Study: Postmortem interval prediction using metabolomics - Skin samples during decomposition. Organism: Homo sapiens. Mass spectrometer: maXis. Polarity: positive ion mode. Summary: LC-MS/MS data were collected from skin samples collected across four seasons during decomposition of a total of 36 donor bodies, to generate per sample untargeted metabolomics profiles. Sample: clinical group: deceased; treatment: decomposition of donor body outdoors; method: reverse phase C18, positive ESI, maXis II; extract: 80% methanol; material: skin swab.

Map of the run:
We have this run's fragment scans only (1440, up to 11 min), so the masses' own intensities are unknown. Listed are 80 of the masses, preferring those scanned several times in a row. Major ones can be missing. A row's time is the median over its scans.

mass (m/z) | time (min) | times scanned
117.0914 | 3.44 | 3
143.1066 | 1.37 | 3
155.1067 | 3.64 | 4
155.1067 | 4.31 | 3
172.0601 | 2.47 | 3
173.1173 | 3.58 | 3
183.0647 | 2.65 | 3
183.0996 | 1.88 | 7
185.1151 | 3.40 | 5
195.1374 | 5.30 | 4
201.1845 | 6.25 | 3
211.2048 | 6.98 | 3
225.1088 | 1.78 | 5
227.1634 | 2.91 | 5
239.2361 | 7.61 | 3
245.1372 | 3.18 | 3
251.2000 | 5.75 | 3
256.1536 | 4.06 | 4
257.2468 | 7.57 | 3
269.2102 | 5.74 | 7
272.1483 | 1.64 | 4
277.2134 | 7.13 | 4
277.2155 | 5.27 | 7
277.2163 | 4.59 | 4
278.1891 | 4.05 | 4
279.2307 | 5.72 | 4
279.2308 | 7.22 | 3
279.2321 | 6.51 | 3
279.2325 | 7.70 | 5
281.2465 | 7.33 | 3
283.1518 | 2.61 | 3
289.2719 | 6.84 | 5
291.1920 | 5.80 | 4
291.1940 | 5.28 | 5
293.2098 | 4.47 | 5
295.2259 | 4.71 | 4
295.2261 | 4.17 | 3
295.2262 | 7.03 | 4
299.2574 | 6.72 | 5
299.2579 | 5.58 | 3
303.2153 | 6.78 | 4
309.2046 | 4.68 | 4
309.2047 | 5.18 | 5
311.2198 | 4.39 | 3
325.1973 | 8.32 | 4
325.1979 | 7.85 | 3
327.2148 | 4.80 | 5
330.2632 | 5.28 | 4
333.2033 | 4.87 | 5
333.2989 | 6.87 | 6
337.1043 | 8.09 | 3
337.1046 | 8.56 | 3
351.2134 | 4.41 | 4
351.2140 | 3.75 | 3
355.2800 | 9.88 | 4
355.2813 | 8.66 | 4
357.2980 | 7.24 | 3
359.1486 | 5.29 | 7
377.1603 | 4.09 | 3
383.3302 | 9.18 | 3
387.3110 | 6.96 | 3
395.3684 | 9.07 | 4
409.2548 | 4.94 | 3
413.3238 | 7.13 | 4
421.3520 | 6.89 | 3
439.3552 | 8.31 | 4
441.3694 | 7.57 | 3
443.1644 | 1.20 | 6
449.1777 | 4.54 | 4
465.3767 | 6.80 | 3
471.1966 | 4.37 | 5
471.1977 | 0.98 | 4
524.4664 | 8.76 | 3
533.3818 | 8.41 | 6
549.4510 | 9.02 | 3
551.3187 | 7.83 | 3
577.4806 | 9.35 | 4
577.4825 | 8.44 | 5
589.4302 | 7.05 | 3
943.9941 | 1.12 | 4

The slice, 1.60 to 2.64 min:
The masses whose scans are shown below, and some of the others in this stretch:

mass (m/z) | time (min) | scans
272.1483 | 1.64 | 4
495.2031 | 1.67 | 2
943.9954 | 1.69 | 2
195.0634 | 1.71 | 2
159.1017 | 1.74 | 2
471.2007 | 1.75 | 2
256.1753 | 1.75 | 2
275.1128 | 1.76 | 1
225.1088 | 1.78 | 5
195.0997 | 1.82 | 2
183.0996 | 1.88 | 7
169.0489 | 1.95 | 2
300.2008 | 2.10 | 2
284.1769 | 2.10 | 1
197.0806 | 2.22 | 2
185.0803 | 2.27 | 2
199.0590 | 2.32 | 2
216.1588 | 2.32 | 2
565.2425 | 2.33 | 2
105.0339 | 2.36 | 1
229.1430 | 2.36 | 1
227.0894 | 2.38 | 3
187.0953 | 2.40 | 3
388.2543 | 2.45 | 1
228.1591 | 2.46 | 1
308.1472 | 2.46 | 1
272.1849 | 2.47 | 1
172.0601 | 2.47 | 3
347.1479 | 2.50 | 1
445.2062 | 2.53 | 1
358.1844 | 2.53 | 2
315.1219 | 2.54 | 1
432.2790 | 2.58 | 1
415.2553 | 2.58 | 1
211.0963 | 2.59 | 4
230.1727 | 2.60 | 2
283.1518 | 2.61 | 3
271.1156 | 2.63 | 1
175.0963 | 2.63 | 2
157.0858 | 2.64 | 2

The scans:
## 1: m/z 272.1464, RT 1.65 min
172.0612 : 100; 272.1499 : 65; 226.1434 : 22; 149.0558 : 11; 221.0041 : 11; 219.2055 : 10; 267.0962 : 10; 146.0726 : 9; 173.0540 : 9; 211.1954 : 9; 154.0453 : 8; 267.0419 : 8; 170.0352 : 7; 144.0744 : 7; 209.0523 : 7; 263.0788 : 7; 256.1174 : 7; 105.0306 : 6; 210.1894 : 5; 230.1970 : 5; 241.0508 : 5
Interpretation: Precursor loses CH2O2 to 226.1434.

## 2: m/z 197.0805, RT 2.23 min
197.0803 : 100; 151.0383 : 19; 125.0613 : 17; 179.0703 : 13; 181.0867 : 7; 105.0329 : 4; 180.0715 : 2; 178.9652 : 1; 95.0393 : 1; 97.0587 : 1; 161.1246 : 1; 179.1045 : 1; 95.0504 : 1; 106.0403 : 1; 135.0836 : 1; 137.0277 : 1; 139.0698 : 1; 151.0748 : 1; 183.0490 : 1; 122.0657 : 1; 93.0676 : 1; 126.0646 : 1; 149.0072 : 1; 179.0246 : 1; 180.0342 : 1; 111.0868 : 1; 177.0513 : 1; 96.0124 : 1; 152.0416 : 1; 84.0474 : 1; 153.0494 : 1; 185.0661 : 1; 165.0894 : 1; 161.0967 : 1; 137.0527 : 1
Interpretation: C10H13O4+; most likely C10H12O4 as [M+H]+. No structure assigned.
Candidates for C10H12O4 [M+H]+, with the chance of each: beta-Hydroxypropiovanillone, COc1cc(C(=O)CCO)ccc1O: 34% | Ethyl vanillate, CCOC(=O)c1ccc(O)c(OC)c1: 7% | 2,4'-dihydroxy-3'-methoxypropiophenone, COc1cc(C(=O)C(C)O)ccc1O: 3% | other: 56%
Peak formulas, by exact mass: m/z 95.0504 C6H7O+ | m/z 105.0329 C7H5O+ | m/z 125.0613 C7H9O2+ | m/z 151.0383 C8H7O3+ | m/z 151.0748 C9H11O2+ | m/z 179.0703 C10H11O3+ | m/z 197.0803 precursor

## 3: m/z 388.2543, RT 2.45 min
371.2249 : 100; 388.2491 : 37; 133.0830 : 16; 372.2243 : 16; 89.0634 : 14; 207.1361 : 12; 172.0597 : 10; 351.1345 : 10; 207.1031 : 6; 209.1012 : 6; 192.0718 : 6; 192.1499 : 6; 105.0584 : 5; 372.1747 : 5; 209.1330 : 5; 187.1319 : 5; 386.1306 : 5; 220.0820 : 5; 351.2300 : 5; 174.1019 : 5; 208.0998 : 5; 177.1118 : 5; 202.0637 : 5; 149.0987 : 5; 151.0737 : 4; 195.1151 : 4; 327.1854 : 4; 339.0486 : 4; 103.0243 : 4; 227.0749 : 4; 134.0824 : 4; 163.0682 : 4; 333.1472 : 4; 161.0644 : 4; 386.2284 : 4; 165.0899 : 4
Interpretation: Tentative composition C16H38NO9+. This ion alone may not settle the call.
Peak formulas, by exact mass: m/z 151.0737 C9H11O2+ | m/z 172.0597 C7H10NO4+ | m/z 177.1118 C8H17O4+ | m/z 187.1319 C10H19O3+ | m/z 195.1151 C15H15+ | m/z 207.1031 C12H15O3+ | m/z 207.1361 C13H19O2+ | m/z 209.1012 C8H17O6+ | m/z 209.1330 C16H17+ | m/z 371.2249 C16H35O9+ | m/z 372.2243 C15H34NO9+

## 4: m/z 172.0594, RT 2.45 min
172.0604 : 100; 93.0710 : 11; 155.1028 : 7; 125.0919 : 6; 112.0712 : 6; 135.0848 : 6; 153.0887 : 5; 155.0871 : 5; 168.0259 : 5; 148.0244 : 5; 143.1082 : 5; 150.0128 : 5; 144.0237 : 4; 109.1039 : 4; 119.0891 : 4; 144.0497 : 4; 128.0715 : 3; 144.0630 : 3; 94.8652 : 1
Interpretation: Composition C7H10NO4+; not identified further. May be an in-source fragment.

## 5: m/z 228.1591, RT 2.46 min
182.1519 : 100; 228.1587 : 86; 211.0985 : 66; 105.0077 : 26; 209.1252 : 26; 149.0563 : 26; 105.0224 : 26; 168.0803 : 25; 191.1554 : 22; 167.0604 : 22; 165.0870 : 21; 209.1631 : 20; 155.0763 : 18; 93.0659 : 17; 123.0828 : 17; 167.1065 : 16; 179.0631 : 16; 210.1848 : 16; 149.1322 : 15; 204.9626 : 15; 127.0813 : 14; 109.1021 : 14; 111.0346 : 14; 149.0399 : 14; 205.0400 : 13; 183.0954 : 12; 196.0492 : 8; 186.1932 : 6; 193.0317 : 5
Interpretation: Tentative composition C12H22NO3+. This scan alone may not settle the call.

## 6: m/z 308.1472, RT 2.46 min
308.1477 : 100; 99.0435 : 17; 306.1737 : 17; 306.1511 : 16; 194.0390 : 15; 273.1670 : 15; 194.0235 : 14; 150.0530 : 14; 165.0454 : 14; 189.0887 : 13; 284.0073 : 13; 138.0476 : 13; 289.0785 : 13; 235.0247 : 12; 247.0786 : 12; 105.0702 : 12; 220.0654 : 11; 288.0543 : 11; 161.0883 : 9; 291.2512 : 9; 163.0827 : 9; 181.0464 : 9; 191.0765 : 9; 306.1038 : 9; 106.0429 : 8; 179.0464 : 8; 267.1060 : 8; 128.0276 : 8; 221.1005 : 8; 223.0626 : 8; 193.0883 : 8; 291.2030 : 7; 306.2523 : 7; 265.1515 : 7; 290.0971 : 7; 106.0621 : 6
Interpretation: Composition C14H23NNaO5+; not identified further. This ion alone may not settle the call.

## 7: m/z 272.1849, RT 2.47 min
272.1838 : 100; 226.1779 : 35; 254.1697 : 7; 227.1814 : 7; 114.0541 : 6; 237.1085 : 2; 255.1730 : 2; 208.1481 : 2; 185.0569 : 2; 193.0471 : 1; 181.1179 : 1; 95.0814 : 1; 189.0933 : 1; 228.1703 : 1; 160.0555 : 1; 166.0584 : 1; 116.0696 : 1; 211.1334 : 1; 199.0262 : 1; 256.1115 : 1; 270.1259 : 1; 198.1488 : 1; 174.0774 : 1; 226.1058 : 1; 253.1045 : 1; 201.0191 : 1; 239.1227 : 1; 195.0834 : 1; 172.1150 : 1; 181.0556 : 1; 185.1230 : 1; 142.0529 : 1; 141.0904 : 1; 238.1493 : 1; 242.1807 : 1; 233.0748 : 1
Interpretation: Tentative composition C14H26NO4+.
Peak formulas, by exact mass: m/z 114.0541 C5H8NO2+ | m/z 226.1779 C13H24NO2+ | m/z 272.1838 precursor

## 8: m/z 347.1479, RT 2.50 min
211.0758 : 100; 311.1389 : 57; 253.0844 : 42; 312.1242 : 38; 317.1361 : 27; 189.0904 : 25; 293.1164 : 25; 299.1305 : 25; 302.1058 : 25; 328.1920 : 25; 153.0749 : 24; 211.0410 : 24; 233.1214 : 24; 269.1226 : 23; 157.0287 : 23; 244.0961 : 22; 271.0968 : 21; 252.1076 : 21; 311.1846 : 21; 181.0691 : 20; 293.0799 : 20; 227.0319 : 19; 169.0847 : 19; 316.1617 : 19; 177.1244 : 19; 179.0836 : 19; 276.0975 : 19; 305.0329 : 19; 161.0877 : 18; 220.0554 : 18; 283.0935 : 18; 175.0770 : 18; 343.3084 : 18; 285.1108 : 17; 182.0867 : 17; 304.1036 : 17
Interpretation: Precursor loses CH2O to 317.1361, 3 H2O to 293.1164.

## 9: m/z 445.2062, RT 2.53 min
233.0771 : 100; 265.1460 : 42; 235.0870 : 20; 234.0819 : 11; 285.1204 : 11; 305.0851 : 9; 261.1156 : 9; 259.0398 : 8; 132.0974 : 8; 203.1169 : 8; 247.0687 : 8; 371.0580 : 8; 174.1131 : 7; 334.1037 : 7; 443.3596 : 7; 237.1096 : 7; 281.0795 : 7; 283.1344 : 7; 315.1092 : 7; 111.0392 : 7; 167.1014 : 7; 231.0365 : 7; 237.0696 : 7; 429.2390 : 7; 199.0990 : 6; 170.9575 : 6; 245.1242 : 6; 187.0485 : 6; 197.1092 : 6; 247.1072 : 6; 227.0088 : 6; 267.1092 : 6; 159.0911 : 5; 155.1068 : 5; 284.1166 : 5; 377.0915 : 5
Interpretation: Tentative composition C21H33O10+. This scan alone may not settle the call. Some main peaks are unassigned, so the spectrum may be mixed.

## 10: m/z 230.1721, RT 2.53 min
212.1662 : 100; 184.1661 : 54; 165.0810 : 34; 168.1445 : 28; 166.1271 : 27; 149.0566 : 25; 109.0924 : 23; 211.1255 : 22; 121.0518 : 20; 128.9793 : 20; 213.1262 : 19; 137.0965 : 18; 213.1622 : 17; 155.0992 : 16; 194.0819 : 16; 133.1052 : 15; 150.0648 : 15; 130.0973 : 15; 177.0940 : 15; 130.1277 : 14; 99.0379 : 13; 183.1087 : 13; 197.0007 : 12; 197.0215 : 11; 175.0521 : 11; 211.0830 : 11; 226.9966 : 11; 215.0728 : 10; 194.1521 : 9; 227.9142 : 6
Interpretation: Composition C12H24NO3+; not identified further. This scan alone may not settle the call.

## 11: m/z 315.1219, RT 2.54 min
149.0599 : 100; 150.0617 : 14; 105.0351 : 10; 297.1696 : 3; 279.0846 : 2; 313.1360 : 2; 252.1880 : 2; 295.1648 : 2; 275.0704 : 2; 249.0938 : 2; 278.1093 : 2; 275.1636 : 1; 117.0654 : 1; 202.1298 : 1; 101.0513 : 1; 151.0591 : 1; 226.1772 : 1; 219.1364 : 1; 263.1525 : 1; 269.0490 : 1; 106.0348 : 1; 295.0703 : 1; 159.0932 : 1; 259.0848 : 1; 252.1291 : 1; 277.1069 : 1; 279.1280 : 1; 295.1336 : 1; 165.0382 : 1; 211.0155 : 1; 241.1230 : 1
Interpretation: Tentatively Diethylene glycol dibenzoate, O=C(OCCOCCOC(=O)c1ccccc1)c1ccccc1 (C18H18O5, [M+H]+). This scan alone may not settle the call.
Candidates for C18H18O5 [M+H]+, with the chance of each: Diethylene glycol dibenzoate, O=C(OCCOCCOC(=O)c1ccccc1)c1ccccc1: 61% | other: 39%
Peak formulas, by exact mass: m/z 105.0351 C7H5O+ | m/z 149.0599 C9H9O2+

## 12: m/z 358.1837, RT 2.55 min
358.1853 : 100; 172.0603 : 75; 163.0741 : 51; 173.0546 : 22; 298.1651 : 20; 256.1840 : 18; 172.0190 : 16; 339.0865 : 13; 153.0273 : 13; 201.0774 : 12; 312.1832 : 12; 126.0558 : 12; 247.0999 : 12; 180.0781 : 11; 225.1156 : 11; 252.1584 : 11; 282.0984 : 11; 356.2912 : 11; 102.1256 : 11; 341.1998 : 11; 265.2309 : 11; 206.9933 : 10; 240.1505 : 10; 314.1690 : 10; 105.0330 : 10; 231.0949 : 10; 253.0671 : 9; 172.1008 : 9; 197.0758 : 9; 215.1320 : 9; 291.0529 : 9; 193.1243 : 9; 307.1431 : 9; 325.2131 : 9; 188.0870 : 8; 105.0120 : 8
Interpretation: Tentative composition C17H28NO7+. This scan alone may not settle the call.
Peak formulas, by exact mass: m/z 105.0330 C7H5O+ | m/z 126.0558 C6H8NO2+ | m/z 163.0741 C10H11O2+ | m/z 172.0603 C7H10NO4+ | m/z 193.1243 C12H17O2+ | m/z 201.0774 C9H13O5+ | m/z 252.1584 C14H22NO3+ | m/z 298.1651 C15H24NO5+ | m/z 312.1832 C16H26NO5+ | m/z 358.1853 precursor

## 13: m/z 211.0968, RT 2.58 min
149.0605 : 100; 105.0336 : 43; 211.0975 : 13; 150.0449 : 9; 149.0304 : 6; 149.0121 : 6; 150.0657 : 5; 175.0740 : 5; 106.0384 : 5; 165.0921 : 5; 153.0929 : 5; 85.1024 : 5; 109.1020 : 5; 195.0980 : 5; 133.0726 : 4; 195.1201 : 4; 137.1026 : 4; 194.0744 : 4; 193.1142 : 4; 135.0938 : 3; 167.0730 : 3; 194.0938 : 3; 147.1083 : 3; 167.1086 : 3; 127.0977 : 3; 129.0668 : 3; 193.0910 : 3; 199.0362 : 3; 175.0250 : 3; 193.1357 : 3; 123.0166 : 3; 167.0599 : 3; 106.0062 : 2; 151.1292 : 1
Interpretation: [M+H]+ of C11H14O4, probably 2-(2-Hydroxyethoxy)ethyl benzoate, O=C(OCCOCCO)c1ccccc1. This scan alone may not settle the call.
Candidates for C11H14O4 [M+H]+, with the chance of each: 2-(2-Hydroxyethoxy)ethyl benzoate, O=C(OCCOCCO)c1ccccc1: 71% | other: 29%
Peak formulas, by exact mass: m/z 105.0336 C7H5O+ benzoyl | m/z 109.1020 C8H13+ | m/z 149.0605 C9H9O2+ (*CCOC(=O)c1ccccc1) | m/z 165.0921 C10H13O2+ | m/z 175.0740 C11H11O2+ | m/z 211.0975 precursor

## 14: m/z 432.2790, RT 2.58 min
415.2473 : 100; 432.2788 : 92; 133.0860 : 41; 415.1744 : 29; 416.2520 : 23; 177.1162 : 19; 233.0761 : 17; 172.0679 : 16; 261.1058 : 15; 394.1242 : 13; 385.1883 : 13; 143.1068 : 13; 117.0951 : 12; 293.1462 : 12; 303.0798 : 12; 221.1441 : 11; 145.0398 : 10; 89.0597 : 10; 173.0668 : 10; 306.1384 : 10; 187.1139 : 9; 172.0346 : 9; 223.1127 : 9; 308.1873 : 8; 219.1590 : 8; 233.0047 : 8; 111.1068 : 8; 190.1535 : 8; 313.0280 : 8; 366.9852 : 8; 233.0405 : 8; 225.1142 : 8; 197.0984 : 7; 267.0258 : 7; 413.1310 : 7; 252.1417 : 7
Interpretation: Tentative composition C18H42NO10+. This ion alone may not settle the call.

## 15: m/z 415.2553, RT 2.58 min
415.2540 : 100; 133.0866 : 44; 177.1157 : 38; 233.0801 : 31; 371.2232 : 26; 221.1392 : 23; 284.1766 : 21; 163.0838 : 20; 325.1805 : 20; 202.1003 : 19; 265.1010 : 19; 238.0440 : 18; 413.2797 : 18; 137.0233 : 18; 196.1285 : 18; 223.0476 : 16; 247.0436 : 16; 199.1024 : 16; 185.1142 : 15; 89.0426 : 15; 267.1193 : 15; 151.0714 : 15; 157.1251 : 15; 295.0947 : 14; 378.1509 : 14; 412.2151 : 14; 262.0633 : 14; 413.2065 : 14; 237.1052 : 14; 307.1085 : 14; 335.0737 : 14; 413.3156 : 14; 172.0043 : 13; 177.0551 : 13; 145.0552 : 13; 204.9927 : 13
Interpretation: Composition C18H39O10+; not identified further. This scan alone may not settle the call. Some main peaks are unassigned, so the spectrum may be mixed.

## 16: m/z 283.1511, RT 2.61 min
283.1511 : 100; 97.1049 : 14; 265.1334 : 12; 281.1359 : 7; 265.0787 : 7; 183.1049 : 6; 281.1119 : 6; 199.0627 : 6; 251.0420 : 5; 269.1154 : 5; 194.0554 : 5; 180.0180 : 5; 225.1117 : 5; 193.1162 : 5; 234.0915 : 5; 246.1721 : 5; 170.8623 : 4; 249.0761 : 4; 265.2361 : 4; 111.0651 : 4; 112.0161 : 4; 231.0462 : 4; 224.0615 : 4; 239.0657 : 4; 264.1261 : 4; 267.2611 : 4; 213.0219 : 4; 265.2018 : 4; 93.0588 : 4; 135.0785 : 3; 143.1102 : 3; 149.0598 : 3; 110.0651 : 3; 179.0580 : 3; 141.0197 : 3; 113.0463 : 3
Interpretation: Tentative composition C15H23O5+. This scan alone may not settle the call.

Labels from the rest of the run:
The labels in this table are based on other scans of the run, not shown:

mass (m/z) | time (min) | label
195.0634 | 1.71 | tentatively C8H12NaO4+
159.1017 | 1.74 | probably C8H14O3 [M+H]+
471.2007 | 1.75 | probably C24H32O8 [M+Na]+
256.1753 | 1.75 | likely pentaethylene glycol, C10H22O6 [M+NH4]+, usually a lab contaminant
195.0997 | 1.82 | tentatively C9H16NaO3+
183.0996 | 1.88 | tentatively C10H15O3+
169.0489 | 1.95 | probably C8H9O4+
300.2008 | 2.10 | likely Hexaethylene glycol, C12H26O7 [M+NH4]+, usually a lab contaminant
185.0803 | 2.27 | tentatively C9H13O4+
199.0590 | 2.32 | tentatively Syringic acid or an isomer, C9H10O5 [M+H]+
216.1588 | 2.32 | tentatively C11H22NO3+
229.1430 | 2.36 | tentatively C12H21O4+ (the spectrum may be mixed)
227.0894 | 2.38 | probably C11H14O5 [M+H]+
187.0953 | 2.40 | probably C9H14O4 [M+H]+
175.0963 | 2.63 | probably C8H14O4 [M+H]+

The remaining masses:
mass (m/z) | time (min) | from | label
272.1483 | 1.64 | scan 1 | unassigned
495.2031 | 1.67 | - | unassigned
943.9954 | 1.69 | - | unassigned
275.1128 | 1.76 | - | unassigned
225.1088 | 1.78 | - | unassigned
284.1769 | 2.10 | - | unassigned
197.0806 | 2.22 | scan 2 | probably C10H12O4 [M+H]+
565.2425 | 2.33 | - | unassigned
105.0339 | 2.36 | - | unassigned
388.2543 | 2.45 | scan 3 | tentatively C16H38NO9+
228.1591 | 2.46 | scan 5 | tentatively C12H22NO3+
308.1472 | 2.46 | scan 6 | probably C14H23NNaO5+
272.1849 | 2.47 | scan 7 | tentatively C14H26NO4+
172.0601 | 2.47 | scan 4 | probably C7H10NO4+
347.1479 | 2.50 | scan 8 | unassigned
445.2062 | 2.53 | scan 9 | tentatively C21H33O10+ (the spectrum may be mixed)
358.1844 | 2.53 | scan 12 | tentatively C17H28NO7+
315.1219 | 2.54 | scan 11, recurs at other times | tentatively Diethylene glycol dibenzoate, C18H18O5 [M+H]+, usually a lab contaminant (perhaps background, or a peak's tail)
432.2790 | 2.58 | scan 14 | tentatively C18H42NO10+
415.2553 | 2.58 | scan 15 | probably C18H39O10+ (the spectrum may be mixed)
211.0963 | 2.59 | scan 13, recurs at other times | likely 2-(2-Hydroxyethoxy)ethyl benzoate, C11H14O4 [M+H]+, usually a lab contaminant (perhaps background, or a peak's tail)
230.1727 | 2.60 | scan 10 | probably C12H24NO3+
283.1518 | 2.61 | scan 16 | tentatively C15H23O5+
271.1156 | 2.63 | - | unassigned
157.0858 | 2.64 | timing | probably [M+H-H2O]+ of the molecule that gives 175.0963 (C8H14O4)

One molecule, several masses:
- At 2.63 min, 2 masses probably come from one molecule, C8H14O4: 175.0963 [M+H]+ and 157.0858 [M+H-H2O]+.